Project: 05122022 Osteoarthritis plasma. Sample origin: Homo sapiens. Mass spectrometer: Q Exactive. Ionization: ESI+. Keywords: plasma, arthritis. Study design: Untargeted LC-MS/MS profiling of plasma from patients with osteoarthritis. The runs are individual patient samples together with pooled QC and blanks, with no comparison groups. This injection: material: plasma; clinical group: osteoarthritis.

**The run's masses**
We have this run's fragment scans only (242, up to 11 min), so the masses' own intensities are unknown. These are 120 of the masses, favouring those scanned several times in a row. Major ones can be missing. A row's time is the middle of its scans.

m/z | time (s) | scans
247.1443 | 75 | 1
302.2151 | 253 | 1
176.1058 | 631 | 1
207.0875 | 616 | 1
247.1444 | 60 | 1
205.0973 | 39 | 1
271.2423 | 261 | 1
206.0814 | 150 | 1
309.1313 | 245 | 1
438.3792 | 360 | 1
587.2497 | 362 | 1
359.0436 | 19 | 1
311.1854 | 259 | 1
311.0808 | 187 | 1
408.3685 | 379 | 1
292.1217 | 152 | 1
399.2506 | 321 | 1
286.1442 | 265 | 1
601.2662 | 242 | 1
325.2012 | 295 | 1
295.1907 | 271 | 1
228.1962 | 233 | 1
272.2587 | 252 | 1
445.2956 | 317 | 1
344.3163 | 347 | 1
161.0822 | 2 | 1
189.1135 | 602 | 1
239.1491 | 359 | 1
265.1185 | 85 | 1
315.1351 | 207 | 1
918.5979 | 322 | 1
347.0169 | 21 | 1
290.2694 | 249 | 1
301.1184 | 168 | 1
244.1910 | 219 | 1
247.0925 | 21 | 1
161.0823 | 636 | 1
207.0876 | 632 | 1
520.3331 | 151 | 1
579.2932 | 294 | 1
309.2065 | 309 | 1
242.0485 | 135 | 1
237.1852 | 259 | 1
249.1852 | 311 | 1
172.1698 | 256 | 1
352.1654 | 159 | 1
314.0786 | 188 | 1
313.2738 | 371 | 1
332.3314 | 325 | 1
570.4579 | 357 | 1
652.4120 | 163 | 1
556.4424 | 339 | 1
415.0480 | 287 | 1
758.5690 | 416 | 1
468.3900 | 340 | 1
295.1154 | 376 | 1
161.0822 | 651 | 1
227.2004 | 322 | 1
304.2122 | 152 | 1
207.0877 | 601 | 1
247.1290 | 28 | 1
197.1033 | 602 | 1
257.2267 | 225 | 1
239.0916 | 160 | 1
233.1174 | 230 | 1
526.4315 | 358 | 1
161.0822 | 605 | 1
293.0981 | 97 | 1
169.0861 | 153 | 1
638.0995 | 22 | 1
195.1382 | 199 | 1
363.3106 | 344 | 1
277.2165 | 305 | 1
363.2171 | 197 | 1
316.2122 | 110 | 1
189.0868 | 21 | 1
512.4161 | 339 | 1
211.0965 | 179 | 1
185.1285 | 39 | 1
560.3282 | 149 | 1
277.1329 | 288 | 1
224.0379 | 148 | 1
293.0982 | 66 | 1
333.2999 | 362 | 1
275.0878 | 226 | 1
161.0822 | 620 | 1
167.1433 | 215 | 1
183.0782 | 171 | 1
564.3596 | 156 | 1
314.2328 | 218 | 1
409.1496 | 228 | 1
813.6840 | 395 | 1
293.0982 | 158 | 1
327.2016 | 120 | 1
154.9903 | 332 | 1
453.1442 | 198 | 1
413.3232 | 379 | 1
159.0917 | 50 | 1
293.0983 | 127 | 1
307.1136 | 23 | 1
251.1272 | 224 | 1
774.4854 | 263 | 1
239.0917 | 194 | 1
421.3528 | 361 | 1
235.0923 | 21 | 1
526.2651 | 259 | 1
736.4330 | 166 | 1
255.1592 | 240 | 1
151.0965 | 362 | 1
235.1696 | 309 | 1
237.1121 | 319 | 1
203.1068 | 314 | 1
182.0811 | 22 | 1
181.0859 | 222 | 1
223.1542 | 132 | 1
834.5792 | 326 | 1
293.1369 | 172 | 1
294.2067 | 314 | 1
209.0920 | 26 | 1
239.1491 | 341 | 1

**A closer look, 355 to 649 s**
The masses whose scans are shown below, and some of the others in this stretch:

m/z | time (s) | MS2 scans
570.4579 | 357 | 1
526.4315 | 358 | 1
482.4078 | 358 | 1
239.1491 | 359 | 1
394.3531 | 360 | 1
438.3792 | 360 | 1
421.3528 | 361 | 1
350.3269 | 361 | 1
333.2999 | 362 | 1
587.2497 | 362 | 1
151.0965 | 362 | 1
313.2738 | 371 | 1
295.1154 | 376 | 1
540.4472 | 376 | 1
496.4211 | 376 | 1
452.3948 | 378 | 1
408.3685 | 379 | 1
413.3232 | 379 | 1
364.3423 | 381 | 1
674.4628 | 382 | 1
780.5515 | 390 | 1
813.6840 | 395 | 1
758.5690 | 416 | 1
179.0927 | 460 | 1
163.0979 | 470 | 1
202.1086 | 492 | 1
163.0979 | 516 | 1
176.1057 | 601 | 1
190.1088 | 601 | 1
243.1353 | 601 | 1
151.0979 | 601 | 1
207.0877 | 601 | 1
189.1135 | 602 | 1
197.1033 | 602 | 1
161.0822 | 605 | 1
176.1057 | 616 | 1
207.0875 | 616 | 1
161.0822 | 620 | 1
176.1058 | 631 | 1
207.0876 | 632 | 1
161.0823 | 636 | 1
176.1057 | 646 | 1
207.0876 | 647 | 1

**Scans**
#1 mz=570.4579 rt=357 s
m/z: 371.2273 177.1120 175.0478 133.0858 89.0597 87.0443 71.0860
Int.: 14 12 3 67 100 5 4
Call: C29H64NO9+; most likely C29H60O9 as [M+NH4]+. No structure assigned. Class: Organooxygen compounds.
Assigned peaks:
- m/z 87.0443 C4H7O2+
- m/z 89.0597 C4H9O2+
- m/z 133.0858 C6H13O3+
- m/z 177.1120 C8H17O4+
- m/z 371.2273 C16H35O9+
Possible structures for C29H60O9 [M+NH4]+ (probability):
- CCCCCCCCCCCC(C)OCCOCCOCCOCCOCCOCCOCCOCCO, p=0.26
- CCCCCCCCCCCCCOCCOCCOCCOCCOCCOCCOCCOCCO, p=0.14
- CCCCCCCCCCC(CC)OCCOCCOCCOCCOCCOCCOCCOCCO (in silico), p=0.04
- CCCCCCC(CCCCCC)OCCOCCOCCOCCOCCOCCOCCOCCO (in silico), p=0.03
- other, p=0.53

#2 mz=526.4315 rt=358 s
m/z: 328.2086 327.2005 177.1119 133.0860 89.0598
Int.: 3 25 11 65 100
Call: C27H60NO8+; most likely C27H56O8 as [M+NH4]+. No structure assigned. Class: Organooxygen compounds.
Assigned peaks:
- m/z 327.2005 C14H31O8+
Possible structures for C27H56O8 [M+NH4]+ (probability):
- CCCCCCCCCCCCCOCCOCCOCCOCCOCCOCCOCCO, p=0.19
- CCCCCCCCCCCC(C)OCCOCCOCCOCCOCCOCCOCCO (in silico), p=0.10
- other, p=0.71

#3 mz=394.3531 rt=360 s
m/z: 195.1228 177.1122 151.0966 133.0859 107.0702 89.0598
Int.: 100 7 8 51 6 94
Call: C21H48NO5+; most likely C21H44O5 as [M+NH4]+. No structure assigned. Class: Organooxygen compounds.
Assigned peaks:
- m/z 107.0702 C4H11O3+
- m/z 151.0966 C6H15O4+
- m/z 195.1228 C8H19O5+
Possible structures for C21H44O5 [M+NH4]+ (probability):
- 2-[2-[2-(2-tridecoxyethoxy)ethoxy]ethoxy]ethanol, CCCCCCCCCCCCCOCCOCCOCCOCCO, p=0.13
- 2-[2-[2-(2-tridecan-7-yloxyethoxy)ethoxy]ethoxy]ethanol, CCCCCCC(CCCCCC)OCCOCCOCCOCCO, p=0.06
- CCCCCCCCCCCC(C)OCCOCCOCCOCCO (in silico), p=0.04
- other, p=0.77

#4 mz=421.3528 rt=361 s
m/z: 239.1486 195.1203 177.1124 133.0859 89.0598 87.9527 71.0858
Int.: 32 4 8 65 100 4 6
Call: C23H49O6+; most likely C23H48O6 as [M+H]+. No structure assigned.
Assigned peaks:
- m/z 71.0858 C5H11+
- m/z 239.1486 C10H23O6+
Possible structures for C23H48O6 [M+H]+ (probability):
- 2-[2-[2-[2-(2-tridecoxyethoxy)ethoxy]ethoxy]ethoxy]ethanol, CCCCCCCCCCCCCOCCOCCOCCOCCOCCO, p=0.16
- CCCCCCCCCCCC(C)OCCOCCOCCOCCOCCO (in silico), p=0.08
- other, p=0.76

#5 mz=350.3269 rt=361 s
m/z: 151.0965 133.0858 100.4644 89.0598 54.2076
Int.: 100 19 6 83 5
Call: [M+NH4]+ of C19H40O4; a weak lead is 2-[2-(2-tridecoxyethoxy)ethoxy]ethanol, CCCCCCCCCCCCCOCCOCCOCCO or something close to it. Class: Organooxygen compounds.
Assigned peaks:
- m/z 151.0965 C6H15O4+

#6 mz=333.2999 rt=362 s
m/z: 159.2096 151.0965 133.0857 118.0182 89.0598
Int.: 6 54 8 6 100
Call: Elutes with scan 5, and the two masses fit one molecule, C19H40O4, as [M+NH4]+ there and [M+H]+ here. So this ion is probably C19H41O4+.
Assigned peaks:
- m/z 151.0965 C6H15O4+
Possible structures for C19H40O4 [M+H]+ (probability):
- 2-[2-(2-tridecoxyethoxy)ethoxy]ethanol, CCCCCCCCCCCCCOCCOCCOCCO, p=0.43
- 2-[2-(2-tridecan-2-yloxyethoxy)ethoxy]ethanol, CCCCCCCCCCCC(C)OCCOCCOCCO, p=0.13
- 2-[2-[2-(11-methyldodecoxy)ethoxy]ethoxy]ethanol, CC(C)CCCCCCCCCCOCCOCCOCCO, p=0.06
- 2-[2-(2-tridecan-6-yloxyethoxy)ethoxy]ethanol, CCCCCCCC(CCCCC)OCCOCCOCCO, p=0.06
- 2-[2-(2-tridecan-5-yloxyethoxy)ethoxy]ethanol, CCCCCCCCC(CCCC)OCCOCCOCCO, p=0.05
- other, p=0.27

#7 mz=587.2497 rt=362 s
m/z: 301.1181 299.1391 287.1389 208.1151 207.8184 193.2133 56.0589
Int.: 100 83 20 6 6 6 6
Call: The ion is C32H35N4O7+. Class: Tetrapyrroles and derivatives.
Assigned peaks:
- m/z 287.1389 C16H19N2O3+
- m/z 299.1391 C17H19N2O3+
- m/z 301.1181 C16H17N2O4+

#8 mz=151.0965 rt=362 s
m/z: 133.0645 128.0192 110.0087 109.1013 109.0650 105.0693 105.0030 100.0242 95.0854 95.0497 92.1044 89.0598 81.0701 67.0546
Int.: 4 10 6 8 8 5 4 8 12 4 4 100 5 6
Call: The ion is C6H15O4+. Class: Organooxygen compounds. May be an in-source fragment.
Assigned peaks:
- m/z 67.0546 C5H7+
- m/z 89.0598 C4H9O2+ loss of C2H6O2

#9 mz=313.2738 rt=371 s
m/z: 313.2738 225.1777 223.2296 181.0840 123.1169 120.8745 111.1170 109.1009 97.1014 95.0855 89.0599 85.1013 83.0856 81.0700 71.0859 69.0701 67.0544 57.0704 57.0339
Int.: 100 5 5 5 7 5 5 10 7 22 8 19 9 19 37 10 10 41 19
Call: The ion is C19H37O3+. Class: Glycerolipids.
Assigned peaks:
- m/z 57.0339 C3H5O+
- m/z 57.0704 C4H9+
- m/z 67.0544 C5H7+
- m/z 69.0701 C5H9+
- m/z 71.0859 C5H11+
- m/z 81.0700 C6H9+
- m/z 83.0856 C6H11+
- m/z 85.1013 C6H13+
- m/z 95.0855 C7H11+
- m/z 97.1014 C7H13+
- m/z 109.1009 C8H13+
- m/z 111.1170 C8H15+
- m/z 123.1169 C9H15+
- m/z 313.2738 C19H37O3+ (precursor)

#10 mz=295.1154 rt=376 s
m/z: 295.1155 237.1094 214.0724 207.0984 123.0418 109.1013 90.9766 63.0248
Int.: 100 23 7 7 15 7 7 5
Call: Tentative composition C13H20NaO6+. This scan alone may not settle the call.
Assigned peaks:
- m/z 109.1013 C8H13+
- m/z 123.0418 C5H8NaO2+
- m/z 207.0984 C10H16NaO3+ loss of C3H4O3
- m/z 237.1094 C11H18NaO4+ loss of C2H2O2
- m/z 295.1155 C13H20NaO6+ (precursor)

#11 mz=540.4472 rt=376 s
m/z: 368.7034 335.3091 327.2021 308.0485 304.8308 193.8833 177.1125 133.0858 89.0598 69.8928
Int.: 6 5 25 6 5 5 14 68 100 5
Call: [M+NH4]+ of C28H58O8; a weak lead is CCCCCCCCCCCCCCOCCOCCOCCOCCOCCOCCOCCO or something close to it. Class: Organooxygen compounds.
Assigned peaks:
- m/z 327.2021 C14H31O8+

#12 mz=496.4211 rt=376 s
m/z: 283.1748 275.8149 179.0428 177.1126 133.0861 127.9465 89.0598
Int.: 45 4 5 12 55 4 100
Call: C26H58NO7+; most likely C26H54O7 as [M+NH4]+. No structure assigned. Class: Organooxygen compounds.
Assigned peaks:
- m/z 283.1748 C12H27O7+

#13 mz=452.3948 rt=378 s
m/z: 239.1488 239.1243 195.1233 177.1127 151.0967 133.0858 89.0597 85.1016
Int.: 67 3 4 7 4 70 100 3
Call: [M+NH4]+ of C24H50O6; probably CCCCCCCCCCCCCCOCCOCCOCCOCCOCCO or a near isomer. Class: Organooxygen compounds.
Assigned peaks:
- m/z 151.0967 C6H15O4+
- m/z 195.1233 C8H19O5+
- m/z 239.1488 C10H23O6+

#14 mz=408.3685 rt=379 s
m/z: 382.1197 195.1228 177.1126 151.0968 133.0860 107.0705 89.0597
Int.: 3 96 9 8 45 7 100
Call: [M+NH4]+ of C22H46O5; a weak lead is 2-[2-[2-(2-tetradecoxyethoxy)ethoxy]ethoxy]ethanol, CCCCCCCCCCCCCCOCCOCCOCCOCCO or something close to it. Class: Organooxygen compounds.
Assigned peaks:
- m/z 107.0705 C4H11O3+
- m/z 151.0968 C6H15O4+
- m/z 195.1228 C8H19O5+

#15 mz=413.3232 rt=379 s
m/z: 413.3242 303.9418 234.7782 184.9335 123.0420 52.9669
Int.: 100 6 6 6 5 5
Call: Elutes with scan 14, and the two masses fit one molecule, C22H46O5, as [M+NH4]+ there and [M+Na]+ here. The ion is then C22H46NaO5+.

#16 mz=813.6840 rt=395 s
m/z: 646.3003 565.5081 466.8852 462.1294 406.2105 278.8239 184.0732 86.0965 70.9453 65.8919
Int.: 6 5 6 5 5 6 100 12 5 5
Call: Level 3: SM 42:2;O2 | C47H93N2O6P | [M+H]+.
Assigned peaks:
- m/z 86.0965 C5H12N+
- m/z 184.0732 C5H15NO4P+
- m/z 565.5081 C31H70N2O4P+

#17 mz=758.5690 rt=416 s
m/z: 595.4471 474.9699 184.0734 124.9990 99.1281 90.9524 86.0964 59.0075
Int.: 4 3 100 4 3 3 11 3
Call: Level 3: PC 34:2 | C42H80NO8P | [M+H]+. Sum composition; the individual chains are not resolved.
Assigned peaks:
- m/z 86.0964 C5H12N+
- m/z 124.9990 C2H6O4P+
- m/z 184.0734 C5H15NO4P+

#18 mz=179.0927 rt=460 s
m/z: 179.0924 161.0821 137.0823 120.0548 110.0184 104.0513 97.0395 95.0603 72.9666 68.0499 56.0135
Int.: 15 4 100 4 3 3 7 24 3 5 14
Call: The ion is C8H11N4O+.
Assigned peaks:
- m/z 56.0135 C2H2NO+
- m/z 68.0499 C4H6N+
- m/z 95.0603 C5H7N2+ loss of C3H4N2O
- m/z 97.0395 C4H5N2O+ loss of C4H6N2
- m/z 137.0823 C6H9N4+ loss of C2H2O
- m/z 161.0821 C8H9N4+ loss of H2O
- m/z 179.0924 C8H11N4O+ (precursor)

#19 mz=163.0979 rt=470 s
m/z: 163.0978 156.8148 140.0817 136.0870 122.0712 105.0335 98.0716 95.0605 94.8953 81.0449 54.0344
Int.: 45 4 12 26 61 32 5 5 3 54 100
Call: The ion is C8H11N4+.
Assigned peaks:
- m/z 54.0344 C3H4N+
- m/z 81.0449 C4H5N2+ loss of C4H6N2
- m/z 95.0605 C5H7N2+ loss of C3H4N2
- m/z 98.0716 C4H8N3+ loss of C4H3N
- m/z 122.0712 C6H8N3+ loss of C2H3N
- m/z 136.0870 C7H10N3+ loss of HCN
- m/z 163.0978 C8H11N4+ (precursor)

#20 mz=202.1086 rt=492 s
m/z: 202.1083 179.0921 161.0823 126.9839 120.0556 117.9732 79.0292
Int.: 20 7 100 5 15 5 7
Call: The ion is C10H12N5+.
Assigned peaks:
- m/z 79.0292 C4H3N2+
- m/z 120.0556 C6H6N3+ loss of C4H6N2
- m/z 161.0823 C8H9N4+ loss of C2H3N
- m/z 202.1083 C10H12N5+ (precursor)

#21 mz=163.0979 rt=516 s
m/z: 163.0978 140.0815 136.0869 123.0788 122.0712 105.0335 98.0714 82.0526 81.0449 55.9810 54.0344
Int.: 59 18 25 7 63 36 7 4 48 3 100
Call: The ion is C8H11N4+.
Assigned peaks:
- m/z 54.0344 C3H4N+
- m/z 81.0449 C4H5N2+ loss of C4H6N2
- m/z 98.0714 C4H8N3+ loss of C4H3N
- m/z 122.0712 C6H8N3+ loss of C2H3N
- m/z 136.0869 C7H10N3+ loss of HCN
- m/z 163.0978 C8H11N4+ (precursor)

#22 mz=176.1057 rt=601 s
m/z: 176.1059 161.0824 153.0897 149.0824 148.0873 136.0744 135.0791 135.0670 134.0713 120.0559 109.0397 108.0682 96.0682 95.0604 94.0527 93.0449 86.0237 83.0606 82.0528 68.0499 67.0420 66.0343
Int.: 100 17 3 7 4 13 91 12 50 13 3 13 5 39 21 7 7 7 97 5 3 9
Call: Fragments with one fitting formula: 161.0824 C8H9N4+, 149.0824 C7H9N4+, 135.0670 C6H7N4+, 134.0713 C7H8N3+, 120.0559 C6H6N3+, 68.0499 C4H6N+, 66.0343 C4H4N+. No confident formula. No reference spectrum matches.

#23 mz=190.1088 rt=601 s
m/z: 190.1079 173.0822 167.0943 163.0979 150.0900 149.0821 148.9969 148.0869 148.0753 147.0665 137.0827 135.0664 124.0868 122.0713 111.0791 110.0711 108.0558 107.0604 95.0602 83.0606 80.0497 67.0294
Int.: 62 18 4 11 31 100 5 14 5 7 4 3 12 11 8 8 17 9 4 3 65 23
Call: The ion is C9H12N5+.
Assigned peaks:
- m/z 67.0294 C3H3N2+
- m/z 80.0497 C5H6N+
- m/z 107.0604 C6H7N2+ loss of C3H5N3
- m/z 108.0558 C5H6N3+ loss of C4H6N2
- m/z 110.0711 C5H8N3+ loss of C4H4N2
- m/z 122.0713 C6H8N3+ loss of C3H4N2
- m/z 124.0868 C6H10N3+ loss of C3H2N2
- m/z 137.0827 C6H9N4+ loss of C3H3N
- m/z 147.0665 C7H7N4+ loss of C2H5N
- m/z 148.0869 C8H10N3+ loss of CH2N2
- m/z 149.0821 C7H9N4+ loss of C2H3N
- m/z 150.0900 C7H10N4+•
- m/z 163.0979 C8H11N4+ loss of HCN
- m/z 173.0822 C9H9N4+ loss of NH3
- m/z 190.1079 C9H12N5+ (precursor)

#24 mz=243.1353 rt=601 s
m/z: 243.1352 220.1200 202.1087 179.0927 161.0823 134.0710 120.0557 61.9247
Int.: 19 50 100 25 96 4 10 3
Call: The ion is C12H15N6+. Another ion of the same compound would help confirm this.
Assigned peaks:
- m/z 120.0557 C6H6N3+
- m/z 134.0710 C7H8N3+
- m/z 161.0823 C8H9N4+ loss of C4H6N2
- m/z 202.1087 C10H12N5+ loss of C2H3N
- m/z 243.1352 C12H15N6+ (precursor)

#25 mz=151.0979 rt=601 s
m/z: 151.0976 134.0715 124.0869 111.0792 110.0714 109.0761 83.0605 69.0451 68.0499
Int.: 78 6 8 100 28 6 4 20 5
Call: The ion is C7H11N4+.
Assigned peaks:
- m/z 68.0499 C4H6N+ loss of C3H5N3
- m/z 69.0451 C3H5N2+ loss of C4H6N2
- m/z 109.0761 C6H9N2+ loss of CH2N2
- m/z 110.0714 C5H8N3+ loss of C2H3N
- m/z 124.0869 C6H10N3+ loss of HCN
- m/z 134.0715 C7H8N3+ loss of NH3
- m/z 151.0976 C7H11N4+ (precursor)

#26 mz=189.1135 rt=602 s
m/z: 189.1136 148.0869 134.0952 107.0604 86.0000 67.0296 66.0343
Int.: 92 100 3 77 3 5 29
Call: The ion is C10H13N4+.
Assigned peaks:
- m/z 66.0343 C4H4N+
- m/z 67.0296 C3H3N2+
- m/z 107.0604 C6H7N2+ loss of C4H6N2
- m/z 148.0869 C8H10N3+ loss of C2H3N
- m/z 189.1136 C10H13N4+ (precursor)

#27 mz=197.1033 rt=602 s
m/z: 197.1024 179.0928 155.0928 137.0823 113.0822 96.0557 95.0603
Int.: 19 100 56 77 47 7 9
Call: C8H13N4O2+; most likely C8H12N4O2 as [M+H]+. No structure assigned.
Assigned peaks:
- m/z 95.0603 C5H7N2+
- m/z 96.0557 C4H6N3+
- m/z 113.0822 C4H9N4+ loss of C4H4O2
- m/z 137.0823 C6H9N4+ loss of C2H4O2
- m/z 155.0928 C6H11N4O+ loss of C2H2O
- m/z 179.0928 C8H11N4O+ loss of H2O
- m/z 197.1024 C8H13N4O2+ (precursor)

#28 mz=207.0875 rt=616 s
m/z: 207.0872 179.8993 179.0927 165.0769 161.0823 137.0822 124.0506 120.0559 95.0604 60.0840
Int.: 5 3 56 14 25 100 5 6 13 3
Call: The ion is C9H11N4O2+.
Assigned peaks:
- m/z 95.0604 C5H7N2+
- m/z 120.0559 C6H6N3+ loss of C3H5NO2
- m/z 124.0506 C5H6N3O+ loss of C4H5NO
- m/z 137.0822 C6H9N4+ loss of C3H2O2
- m/z 161.0823 C8H9N4+ loss of CH2O2
- m/z 165.0769 C7H9N4O+ loss of C2H2O
- m/z 179.0927 C8H11N4O+ loss of CO
- m/z 207.0872 C9H11N4O2+ (precursor)

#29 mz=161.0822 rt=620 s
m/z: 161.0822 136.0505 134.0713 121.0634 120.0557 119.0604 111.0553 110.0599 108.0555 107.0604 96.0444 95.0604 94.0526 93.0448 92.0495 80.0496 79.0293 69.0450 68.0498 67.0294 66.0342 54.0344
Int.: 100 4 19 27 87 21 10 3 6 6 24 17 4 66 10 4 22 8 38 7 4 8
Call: The ion is C8H9N4+.
Assigned peaks:
- m/z 54.0344 C3H4N+
- m/z 66.0342 C4H4N+ loss of C4H5N3
- m/z 67.0294 C3H3N2+ loss of C5H6N2
- m/z 68.0498 C4H6N+ loss of C4H3N3
- m/z 69.0450 C3H5N2+ loss of C5H4N2
- m/z 79.0293 C4H3N2+ loss of C4H6N2
- m/z 80.0496 C5H6N+ loss of C3H3N3
- m/z 92.0495 C6H6N+ loss of C2H3N3
- m/z 93.0448 C5H5N2+ loss of C3H4N2
- m/z 95.0604 C5H7N2+ loss of C3H2N2
- m/z 107.0604 C6H7N2+ loss of C2H2N2
- m/z 108.0555 C5H6N3+ loss of C3H3N
- m/z 119.0604 C7H7N2+ loss of CH2N2
- m/z 120.0557 C6H6N3+ loss of C2H3N
- m/z 121.0634 C6H7N3+•
- m/z 134.0713 C7H8N3+ loss of HCN
- m/z 161.0822 C8H9N4+ (precursor)

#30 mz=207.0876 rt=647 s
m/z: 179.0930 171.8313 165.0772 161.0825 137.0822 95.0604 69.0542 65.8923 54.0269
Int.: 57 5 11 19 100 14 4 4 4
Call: The ion is C9H11N4O2+.
Assigned peaks:
- m/z 95.0604 C5H7N2+
- m/z 137.0822 C6H9N4+ loss of C3H2O2
- m/z 161.0825 C8H9N4+ loss of CH2O2
- m/z 165.0772 C7H9N4O+ loss of C2H2O
- m/z 179.0930 C8H11N4O+ loss of CO

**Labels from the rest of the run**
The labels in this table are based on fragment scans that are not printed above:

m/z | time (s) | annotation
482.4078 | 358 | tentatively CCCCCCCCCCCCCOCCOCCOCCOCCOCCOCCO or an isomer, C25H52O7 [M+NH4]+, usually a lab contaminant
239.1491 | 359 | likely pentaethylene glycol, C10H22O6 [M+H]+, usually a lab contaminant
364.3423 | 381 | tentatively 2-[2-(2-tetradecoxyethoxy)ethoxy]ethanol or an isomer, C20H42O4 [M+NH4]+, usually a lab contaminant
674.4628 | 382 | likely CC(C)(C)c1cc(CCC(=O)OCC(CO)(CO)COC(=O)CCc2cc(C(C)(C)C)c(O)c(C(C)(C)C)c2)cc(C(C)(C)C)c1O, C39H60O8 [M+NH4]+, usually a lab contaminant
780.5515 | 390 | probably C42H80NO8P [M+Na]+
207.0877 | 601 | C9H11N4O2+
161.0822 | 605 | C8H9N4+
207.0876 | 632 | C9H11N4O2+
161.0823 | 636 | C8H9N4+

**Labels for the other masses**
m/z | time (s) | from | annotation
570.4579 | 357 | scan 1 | probably C29H60O9 [M+NH4]+
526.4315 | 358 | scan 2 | probably C27H56O8 [M+NH4]+
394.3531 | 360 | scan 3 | probably C21H44O5 [M+NH4]+
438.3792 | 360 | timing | probably [M+NH4]+ of the molecule that gives 421.3528 (C23H48O6)
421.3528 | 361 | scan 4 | probably C23H48O6 [M+H]+
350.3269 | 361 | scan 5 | tentatively 2-[2-(2-tridecoxyethoxy)ethoxy]ethanol or an isomer, C19H40O4 [M+NH4]+, usually a lab contaminant
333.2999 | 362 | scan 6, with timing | probably [M+H]+ of the molecule that gives 350.3269 (tentatively 2-[2-(2-tridecoxyethoxy)ethoxy]ethanol or an isomer), usually a lab contaminant
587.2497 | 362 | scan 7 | C32H35N4O7+
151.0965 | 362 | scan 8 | C6H15O4+
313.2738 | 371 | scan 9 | C19H37O3+
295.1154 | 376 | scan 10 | tentatively C13H20NaO6+
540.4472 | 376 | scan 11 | tentatively CCCCCCCCCCCCCCOCCOCCOCCOCCOCCOCCOCCO or an isomer, C28H58O8 [M+NH4]+, usually a lab contaminant
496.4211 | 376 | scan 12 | probably C26H54O7 [M+NH4]+, in a PEG-type series, so probably a contaminant
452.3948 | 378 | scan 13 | likely CCCCCCCCCCCCCCOCCOCCOCCOCCOCCO or an isomer, C24H50O6 [M+NH4]+, usually a lab contaminant
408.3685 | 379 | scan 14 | tentatively 2-[2-[2-(2-tetradecoxyethoxy)ethoxy]ethoxy]ethanol or an isomer, C22H46O5 [M+NH4]+, usually a lab contaminant
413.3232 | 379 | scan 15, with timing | probably [M+Na]+ of the molecule that gives 408.3685 (C22H46O5), usually a lab contaminant
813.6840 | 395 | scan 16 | SM 42:2;O2, C47H93N2O6P [M+H]+
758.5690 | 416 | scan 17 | PC 34:2, C42H80NO8P [M+H]+
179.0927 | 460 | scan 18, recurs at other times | C8H11N4O+ (perhaps background, or a peak's tail)
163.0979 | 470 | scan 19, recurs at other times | C8H11N4+ (perhaps background, or a peak's tail)
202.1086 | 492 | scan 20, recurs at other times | C10H12N5+ (perhaps background, or a peak's tail)
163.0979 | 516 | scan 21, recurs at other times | C8H11N4+ (perhaps background, or a peak's tail)
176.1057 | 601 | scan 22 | unassigned
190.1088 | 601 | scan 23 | C9H12N5+
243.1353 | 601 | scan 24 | probably C12H15N6+
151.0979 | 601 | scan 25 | C7H11N4+
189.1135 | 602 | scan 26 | C10H13N4+
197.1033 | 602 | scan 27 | probably C8H12N4O2 [M+H]+
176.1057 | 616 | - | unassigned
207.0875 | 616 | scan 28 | C9H11N4O2+
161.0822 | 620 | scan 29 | C8H9N4+
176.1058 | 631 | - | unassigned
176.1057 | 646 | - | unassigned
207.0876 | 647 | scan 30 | C9H11N4O2+

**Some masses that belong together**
- At 361 s, 2 masses probably come from one molecule, C23H48O6: 421.3528 [M+H]+ and 438.3792 [M+NH4]+.
- At 361 s, 2 masses probably come from one molecule, tentatively 2-[2-(2-tridecoxyethoxy)ethoxy]ethanol or an isomer (C19H40O4), usually a lab contaminant: 350.3269 [M+NH4]+ and 333.2999 [M+H]+.
- At 379 s, 2 masses probably come from one molecule, tentatively 2-[2-[2-(2-tetradecoxyethoxy)ethoxy]ethoxy]ethanol or an isomer (C22H46O5), usually a lab contaminant: 408.3685 [M+NH4]+ and 413.3232 [M+Na]+.